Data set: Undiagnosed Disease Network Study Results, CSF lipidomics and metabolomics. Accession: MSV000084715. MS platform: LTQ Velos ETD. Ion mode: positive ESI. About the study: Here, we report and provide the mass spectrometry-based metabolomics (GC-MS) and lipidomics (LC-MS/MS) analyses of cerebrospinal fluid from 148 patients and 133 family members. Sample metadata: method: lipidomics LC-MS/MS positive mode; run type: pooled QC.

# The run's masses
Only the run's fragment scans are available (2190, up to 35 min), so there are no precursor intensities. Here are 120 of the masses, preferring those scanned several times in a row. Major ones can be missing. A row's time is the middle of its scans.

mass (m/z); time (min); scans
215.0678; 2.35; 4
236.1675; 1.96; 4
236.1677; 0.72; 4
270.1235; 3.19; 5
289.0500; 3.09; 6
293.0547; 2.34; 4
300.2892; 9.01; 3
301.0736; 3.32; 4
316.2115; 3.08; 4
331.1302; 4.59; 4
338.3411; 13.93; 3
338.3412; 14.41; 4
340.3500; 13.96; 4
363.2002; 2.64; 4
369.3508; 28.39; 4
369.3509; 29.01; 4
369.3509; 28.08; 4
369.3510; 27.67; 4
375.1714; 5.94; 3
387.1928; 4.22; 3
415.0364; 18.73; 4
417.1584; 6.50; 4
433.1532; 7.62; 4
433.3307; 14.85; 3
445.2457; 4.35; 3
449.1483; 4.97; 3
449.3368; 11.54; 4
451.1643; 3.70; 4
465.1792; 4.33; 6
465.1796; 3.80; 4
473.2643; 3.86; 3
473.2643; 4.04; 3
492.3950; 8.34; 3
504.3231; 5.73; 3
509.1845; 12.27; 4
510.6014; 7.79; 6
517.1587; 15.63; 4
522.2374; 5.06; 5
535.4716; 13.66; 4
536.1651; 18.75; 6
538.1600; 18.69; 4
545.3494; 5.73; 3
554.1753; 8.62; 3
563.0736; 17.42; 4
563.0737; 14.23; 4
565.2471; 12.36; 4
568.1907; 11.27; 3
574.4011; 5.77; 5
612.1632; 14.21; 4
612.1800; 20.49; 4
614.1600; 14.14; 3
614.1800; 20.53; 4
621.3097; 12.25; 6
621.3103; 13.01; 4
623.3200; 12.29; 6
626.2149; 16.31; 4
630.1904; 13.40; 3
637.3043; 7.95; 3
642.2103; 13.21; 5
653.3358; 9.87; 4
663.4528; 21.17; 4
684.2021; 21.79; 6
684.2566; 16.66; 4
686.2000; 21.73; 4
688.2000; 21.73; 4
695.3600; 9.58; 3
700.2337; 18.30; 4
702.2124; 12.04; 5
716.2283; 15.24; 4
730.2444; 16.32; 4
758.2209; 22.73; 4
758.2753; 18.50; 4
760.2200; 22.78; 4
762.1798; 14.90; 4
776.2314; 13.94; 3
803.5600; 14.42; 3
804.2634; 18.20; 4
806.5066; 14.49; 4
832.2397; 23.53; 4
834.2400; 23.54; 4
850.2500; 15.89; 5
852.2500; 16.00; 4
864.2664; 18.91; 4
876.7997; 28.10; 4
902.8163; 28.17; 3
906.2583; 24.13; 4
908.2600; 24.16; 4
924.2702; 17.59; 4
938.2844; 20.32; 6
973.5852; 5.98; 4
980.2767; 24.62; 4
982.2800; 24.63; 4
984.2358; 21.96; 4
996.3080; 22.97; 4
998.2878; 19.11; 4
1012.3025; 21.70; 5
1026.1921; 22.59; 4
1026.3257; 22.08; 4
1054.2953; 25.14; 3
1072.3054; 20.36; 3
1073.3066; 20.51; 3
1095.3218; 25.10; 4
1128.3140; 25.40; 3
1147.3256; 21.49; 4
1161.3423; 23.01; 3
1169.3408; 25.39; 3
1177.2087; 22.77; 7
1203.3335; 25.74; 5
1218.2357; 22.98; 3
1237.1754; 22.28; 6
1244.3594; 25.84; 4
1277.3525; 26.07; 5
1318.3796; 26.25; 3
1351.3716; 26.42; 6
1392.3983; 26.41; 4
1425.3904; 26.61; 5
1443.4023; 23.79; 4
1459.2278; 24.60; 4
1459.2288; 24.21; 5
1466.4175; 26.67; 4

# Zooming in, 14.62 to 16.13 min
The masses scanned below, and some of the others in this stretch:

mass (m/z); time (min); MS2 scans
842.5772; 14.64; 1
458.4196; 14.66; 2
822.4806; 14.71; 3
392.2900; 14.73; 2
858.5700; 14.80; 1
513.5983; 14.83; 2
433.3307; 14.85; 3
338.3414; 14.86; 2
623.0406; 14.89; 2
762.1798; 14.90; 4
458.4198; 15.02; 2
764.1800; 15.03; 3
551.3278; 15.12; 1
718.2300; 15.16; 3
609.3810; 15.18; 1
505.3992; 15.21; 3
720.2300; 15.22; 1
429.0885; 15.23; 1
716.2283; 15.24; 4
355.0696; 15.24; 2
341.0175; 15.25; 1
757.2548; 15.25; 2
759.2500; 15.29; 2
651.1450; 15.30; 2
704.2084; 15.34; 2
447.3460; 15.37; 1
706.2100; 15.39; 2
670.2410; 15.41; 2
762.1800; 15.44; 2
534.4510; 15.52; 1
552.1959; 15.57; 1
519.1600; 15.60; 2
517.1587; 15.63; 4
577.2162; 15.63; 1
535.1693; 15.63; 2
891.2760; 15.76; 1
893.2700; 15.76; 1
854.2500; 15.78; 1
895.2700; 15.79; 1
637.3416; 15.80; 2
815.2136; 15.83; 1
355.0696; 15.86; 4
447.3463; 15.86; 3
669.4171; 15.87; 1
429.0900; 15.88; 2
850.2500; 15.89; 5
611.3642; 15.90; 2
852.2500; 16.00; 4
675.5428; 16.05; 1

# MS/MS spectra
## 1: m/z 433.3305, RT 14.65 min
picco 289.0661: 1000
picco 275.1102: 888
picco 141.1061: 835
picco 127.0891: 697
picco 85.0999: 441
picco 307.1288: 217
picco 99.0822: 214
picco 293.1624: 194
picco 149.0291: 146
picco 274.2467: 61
Tentative composition C27H45O4+. This scan alone may not settle the call. Some main peaks are unassigned, so the spectrum may be mixed.

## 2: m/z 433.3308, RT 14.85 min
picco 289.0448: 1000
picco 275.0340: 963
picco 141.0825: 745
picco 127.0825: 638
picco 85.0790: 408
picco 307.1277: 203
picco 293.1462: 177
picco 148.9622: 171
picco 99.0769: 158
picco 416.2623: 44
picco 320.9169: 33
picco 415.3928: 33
Tentative composition C27H45O4+. This scan alone may not settle the call. Some main peaks are unassigned, so the spectrum may be mixed.

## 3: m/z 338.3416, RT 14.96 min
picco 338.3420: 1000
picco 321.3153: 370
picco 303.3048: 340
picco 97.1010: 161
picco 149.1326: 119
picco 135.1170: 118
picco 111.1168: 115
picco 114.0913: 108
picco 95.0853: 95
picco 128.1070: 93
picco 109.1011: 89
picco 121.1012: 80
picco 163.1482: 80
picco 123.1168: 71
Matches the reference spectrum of FA 22:1 amide: C22H43NO, ion [M+H]+.
Peaks:
97.1010 = C7H13+
109.1011 = C8H13+
111.1168 = C8H15+
114.0913 = C6H12NO+
121.1012 = C9H13+
123.1168 = C9H15+
128.1070 = C7H14NO+
135.1170 = C10H15+
149.1326 = C11H17+
163.1482 = C12H19+
303.3048 = C22H39+ (H2O + NH3 lost)
321.3153 = C22H41O+ (NH3 lost)
338.3420 = precursor

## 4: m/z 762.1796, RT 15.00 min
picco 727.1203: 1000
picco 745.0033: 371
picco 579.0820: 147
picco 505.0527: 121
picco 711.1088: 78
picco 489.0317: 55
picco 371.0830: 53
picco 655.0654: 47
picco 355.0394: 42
Likely siloxane background ion. This scan alone may not settle the call.

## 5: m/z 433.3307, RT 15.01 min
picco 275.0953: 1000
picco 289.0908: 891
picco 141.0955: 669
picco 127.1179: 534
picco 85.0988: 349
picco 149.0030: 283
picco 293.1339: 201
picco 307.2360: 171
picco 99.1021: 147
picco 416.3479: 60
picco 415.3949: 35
Tentative composition C27H45O4+. This scan alone may not settle the call. Some main peaks are unassigned, so the spectrum may be mixed.

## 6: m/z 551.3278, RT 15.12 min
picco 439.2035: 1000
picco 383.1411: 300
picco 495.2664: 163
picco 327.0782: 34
[M+H]+ of C34H47O4P; best candidate, uncertain: bis(2,4-ditert-butylphenyl) phenyl phosphate, CC(C)(C)c1ccc(OP(=O)(Oc2ccccc2)Oc2ccc(C(C)(C)C)cc2C(C)(C)C)c(C(C)(C)C)c1. Class: Organic phosphoric acids and derivatives.
Candidates for C34H47O4P [M+H]+, with the chance of each:
0.55 bis(2,4-ditert-butylphenyl) phenyl phosphate, CC(C)(C)c1ccc(OP(=O)(Oc2ccccc2)Oc2ccc(C(C)(C)C)cc2C(C)(C)C)c(C(C)(C)C)c1
0.45 not listed
Peaks:
383.1411 = C22H24O4P+ (C12H24 lost)
439.2035 = C26H32O4P+ (C8H16 lost)
495.2664 = C30H40O4P+ (C4H8 lost)

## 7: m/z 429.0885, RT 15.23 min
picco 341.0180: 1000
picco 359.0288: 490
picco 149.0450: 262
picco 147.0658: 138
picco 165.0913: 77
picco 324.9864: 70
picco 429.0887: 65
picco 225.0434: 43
Likely siloxane background ion.

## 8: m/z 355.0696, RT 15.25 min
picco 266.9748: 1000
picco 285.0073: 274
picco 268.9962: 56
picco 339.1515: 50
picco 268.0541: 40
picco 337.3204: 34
Likely siloxane background ion. This scan alone may not settle the call.

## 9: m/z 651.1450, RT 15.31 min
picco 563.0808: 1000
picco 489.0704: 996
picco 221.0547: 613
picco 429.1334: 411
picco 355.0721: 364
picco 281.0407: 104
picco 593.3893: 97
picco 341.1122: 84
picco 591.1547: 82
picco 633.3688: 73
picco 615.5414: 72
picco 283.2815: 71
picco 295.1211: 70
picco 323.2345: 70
Likely siloxane background ion. This scan alone may not settle the call.

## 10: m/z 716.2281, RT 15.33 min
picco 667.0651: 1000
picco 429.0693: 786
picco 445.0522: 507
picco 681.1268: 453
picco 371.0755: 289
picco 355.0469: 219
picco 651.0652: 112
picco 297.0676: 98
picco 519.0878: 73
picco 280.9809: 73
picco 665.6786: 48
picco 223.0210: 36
Likely siloxane background ion. This scan alone may not settle the call.

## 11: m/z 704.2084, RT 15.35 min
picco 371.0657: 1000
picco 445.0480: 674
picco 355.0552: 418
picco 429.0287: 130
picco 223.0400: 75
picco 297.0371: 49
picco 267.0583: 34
Likely siloxane background ion. This scan alone may not settle the call.

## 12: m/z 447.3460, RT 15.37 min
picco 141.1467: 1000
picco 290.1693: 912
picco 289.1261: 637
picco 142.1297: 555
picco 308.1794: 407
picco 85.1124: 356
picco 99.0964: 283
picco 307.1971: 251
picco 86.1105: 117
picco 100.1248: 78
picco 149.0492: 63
Tentative composition C28H47O4+. This scan alone may not settle the call. Some main peaks are unassigned, so the spectrum may be mixed.

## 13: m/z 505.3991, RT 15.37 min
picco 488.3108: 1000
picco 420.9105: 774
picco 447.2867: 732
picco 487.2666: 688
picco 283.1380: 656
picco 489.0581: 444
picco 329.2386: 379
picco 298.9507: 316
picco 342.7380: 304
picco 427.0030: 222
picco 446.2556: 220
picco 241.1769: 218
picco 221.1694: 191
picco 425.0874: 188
Tentative composition C30H53N2O4+. This scan alone may not settle the call. Some main peaks are unassigned, so the spectrum may be mixed.

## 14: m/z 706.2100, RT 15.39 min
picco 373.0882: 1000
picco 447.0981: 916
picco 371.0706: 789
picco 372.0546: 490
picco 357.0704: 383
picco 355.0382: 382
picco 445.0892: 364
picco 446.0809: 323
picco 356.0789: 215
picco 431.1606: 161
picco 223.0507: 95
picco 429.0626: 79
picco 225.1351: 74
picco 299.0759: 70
Likely siloxane background ion. This scan alone may not settle the call.

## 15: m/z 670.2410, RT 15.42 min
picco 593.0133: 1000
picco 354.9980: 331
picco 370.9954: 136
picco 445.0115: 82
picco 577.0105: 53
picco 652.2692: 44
Likely siloxane background ion. This scan alone may not settle the call.

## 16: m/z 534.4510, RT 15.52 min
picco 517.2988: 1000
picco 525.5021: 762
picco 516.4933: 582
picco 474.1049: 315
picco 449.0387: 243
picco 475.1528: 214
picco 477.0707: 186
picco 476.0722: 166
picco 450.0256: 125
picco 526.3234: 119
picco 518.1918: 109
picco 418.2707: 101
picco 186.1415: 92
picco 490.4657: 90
Tentative composition C33H60NO4+. This scan alone may not settle the call. Some main peaks are unassigned, so the spectrum may be mixed.

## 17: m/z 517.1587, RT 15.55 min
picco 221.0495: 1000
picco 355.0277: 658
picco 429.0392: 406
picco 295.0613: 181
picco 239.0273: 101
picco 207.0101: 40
Likely siloxane background ion. This scan alone may not settle the call.

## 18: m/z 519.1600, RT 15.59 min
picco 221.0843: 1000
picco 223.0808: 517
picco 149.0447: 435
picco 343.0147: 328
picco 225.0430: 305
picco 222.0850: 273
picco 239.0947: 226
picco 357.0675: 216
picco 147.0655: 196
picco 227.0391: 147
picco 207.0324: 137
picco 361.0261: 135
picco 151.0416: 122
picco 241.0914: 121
Likely siloxane background ion.

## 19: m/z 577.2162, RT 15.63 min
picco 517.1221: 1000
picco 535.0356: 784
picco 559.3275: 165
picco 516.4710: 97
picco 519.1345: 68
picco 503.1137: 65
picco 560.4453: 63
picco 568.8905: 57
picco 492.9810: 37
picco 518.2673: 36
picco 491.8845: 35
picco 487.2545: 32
Likely siloxane background ion. This scan alone may not settle the call.

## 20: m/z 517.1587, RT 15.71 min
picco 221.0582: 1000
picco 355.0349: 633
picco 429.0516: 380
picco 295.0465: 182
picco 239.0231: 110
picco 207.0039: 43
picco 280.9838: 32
Likely siloxane background ion. This scan alone may not settle the call.

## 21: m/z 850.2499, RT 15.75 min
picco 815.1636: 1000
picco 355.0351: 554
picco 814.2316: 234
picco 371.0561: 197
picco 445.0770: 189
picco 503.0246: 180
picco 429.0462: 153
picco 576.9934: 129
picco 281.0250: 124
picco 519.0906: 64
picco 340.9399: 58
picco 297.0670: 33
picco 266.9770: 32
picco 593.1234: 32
Likely siloxane background ion. This scan alone may not settle the call.

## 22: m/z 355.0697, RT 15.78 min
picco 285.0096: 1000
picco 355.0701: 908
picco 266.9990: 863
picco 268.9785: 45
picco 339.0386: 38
Likely siloxane background ion.

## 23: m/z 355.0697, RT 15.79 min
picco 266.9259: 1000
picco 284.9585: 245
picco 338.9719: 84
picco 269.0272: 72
Likely inorganic or metal-containing ion.

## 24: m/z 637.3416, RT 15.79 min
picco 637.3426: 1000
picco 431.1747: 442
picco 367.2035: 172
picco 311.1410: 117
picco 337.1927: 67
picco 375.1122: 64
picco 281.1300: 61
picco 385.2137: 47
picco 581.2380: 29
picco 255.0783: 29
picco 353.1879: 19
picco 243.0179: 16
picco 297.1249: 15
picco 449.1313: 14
Ranked ion formulas (unconfirmed): C34H55O7P2+ 0.58. The first would be C34H54O7P2 as [M+H]+. Under C34H55O7P2+: peaks explained: 431.1747 C20H33O6P2+, 375.1122 C16H25O6P2+, 367.2035 C20H32O4P+, 353.1879 C19H30O4P+, 337.1927 C19H30O3P+, 311.1410 C16H24O4P+, 281.1300 C15H22O3P+, 255.0783 C12H16O4P+.

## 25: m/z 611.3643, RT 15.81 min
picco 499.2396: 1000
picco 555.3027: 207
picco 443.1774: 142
Tentative composition C40H52O3P+. Class: Benzene and substituted derivatives.
Candidates for C40H51O3P [M+H]+, with the chance of each:
0.10 CC(C)(C)c1ccc(OP(Oc2ccc(-c3ccccc3)cc2)Oc2ccc(C(C)(C)C)cc2C(C)(C)C)c(C(C)(C)C)c1 (in silico)
0.90 not listed
Peaks:
443.1774 = C28H28O3P+ (C12H24 lost)
499.2396 = C32H36O3P+ (C8H16 lost)
555.3027 = C36H44O3P+ (C4H8 lost)

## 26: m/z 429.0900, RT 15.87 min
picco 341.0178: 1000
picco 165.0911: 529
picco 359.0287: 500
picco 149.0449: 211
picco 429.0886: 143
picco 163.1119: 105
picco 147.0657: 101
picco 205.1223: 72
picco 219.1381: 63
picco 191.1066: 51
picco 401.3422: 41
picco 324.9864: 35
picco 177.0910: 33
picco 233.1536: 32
Likely siloxane background ion.

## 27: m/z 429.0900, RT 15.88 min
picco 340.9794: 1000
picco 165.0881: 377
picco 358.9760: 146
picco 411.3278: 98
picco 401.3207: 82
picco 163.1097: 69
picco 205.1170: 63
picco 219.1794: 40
Likely siloxane background ion. This scan alone may not settle the call.

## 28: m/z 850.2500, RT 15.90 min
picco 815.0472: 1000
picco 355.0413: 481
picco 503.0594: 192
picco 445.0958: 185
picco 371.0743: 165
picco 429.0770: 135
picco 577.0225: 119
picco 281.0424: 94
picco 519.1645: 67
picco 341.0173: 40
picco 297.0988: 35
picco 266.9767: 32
Likely siloxane background ion. This scan alone may not settle the call.

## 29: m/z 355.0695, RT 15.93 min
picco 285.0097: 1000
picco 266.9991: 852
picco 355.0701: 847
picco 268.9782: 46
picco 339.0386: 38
Likely siloxane background ion.

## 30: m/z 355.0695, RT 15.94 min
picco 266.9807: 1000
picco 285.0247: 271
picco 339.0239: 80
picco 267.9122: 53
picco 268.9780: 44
Likely siloxane background ion. This scan alone may not settle the call.

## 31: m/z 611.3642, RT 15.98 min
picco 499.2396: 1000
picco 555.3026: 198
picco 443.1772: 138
Tentative composition C40H52O3P+.
Candidates for C40H51O3P [M+H]+, with the chance of each:
0.10 CC(C)(C)c1ccc(OP(Oc2ccc(-c3ccccc3)cc2)Oc2ccc(C(C)(C)C)cc2C(C)(C)C)c(C(C)(C)C)c1 (in silico)
0.90 not listed
Peaks:
443.1772 = C28H28O3P+ (C12H24 lost)
499.2396 = C32H36O3P+ (C8H16 lost)
555.3026 = C36H44O3P+ (C4H8 lost)

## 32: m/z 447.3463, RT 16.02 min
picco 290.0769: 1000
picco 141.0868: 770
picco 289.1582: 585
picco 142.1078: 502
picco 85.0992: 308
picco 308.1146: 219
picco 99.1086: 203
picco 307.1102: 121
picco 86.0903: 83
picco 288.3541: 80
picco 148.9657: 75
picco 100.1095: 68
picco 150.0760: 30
Tentative composition C28H47O4+. This scan alone may not settle the call. Some main peaks are unassigned, so the spectrum may be mixed.

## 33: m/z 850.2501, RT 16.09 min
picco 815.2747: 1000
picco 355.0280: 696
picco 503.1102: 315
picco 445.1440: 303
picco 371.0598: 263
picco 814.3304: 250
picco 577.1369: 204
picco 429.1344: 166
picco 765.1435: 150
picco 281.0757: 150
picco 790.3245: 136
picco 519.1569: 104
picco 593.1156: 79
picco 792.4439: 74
Likely siloxane background ion. This scan alone may not settle the call.

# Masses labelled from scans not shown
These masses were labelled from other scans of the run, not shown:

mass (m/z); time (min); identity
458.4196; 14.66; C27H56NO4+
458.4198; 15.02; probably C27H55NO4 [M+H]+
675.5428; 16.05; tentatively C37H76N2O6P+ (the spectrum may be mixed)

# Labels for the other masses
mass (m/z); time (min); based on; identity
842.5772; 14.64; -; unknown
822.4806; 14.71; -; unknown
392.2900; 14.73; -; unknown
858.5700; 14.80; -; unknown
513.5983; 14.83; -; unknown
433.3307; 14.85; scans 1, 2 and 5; tentatively C27H45O4+ (the spectrum may be mixed)
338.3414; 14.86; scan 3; putatively FA 22:1 amide, C22H43NO [M+H]+, usually a lab contaminant
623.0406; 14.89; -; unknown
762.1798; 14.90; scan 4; probably a siloxane background ion
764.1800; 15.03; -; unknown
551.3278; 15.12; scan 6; tentatively bis(2,4-ditert-butylphenyl) phenyl phosphate, C34H47O4P [M+H]+, usually a lab contaminant
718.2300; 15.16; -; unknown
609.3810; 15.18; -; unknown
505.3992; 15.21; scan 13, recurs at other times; tentatively C30H53N2O4+ (the spectrum may be mixed) (perhaps background, or a peak's tail)
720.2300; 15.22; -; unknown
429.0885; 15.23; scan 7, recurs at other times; probably a siloxane background ion (perhaps background, or a peak's tail)
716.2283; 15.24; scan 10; probably a siloxane background ion
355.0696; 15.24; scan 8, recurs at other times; probably a siloxane background ion (perhaps background, or a peak's tail)
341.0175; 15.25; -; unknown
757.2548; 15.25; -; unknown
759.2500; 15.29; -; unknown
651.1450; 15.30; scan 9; probably a siloxane background ion
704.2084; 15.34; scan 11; probably a siloxane background ion
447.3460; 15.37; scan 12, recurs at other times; tentatively C28H47O4+ (the spectrum may be mixed) (perhaps background, or a peak's tail)
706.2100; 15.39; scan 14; probably a siloxane background ion
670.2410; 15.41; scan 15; probably a siloxane background ion
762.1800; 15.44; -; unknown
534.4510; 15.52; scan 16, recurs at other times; tentatively C33H60NO4+ (the spectrum may be mixed) (perhaps background, or a peak's tail)
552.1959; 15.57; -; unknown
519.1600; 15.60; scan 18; probably a siloxane background ion
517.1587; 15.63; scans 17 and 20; probably a siloxane background ion
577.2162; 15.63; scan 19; probably a siloxane background ion
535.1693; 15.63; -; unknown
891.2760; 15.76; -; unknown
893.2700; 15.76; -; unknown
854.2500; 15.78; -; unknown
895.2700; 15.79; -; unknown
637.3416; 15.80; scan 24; unknown
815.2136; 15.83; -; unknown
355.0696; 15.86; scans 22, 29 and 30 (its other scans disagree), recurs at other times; probably a siloxane background ion (perhaps background, or a peak's tail)
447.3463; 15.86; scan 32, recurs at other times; tentatively C28H47O4+ (the spectrum may be mixed) (perhaps background, or a peak's tail)
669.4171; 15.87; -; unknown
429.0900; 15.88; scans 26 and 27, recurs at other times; probably a siloxane background ion (perhaps background, or a peak's tail)
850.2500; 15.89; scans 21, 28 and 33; probably a siloxane background ion
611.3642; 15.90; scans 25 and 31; tentatively C40H52O3P+
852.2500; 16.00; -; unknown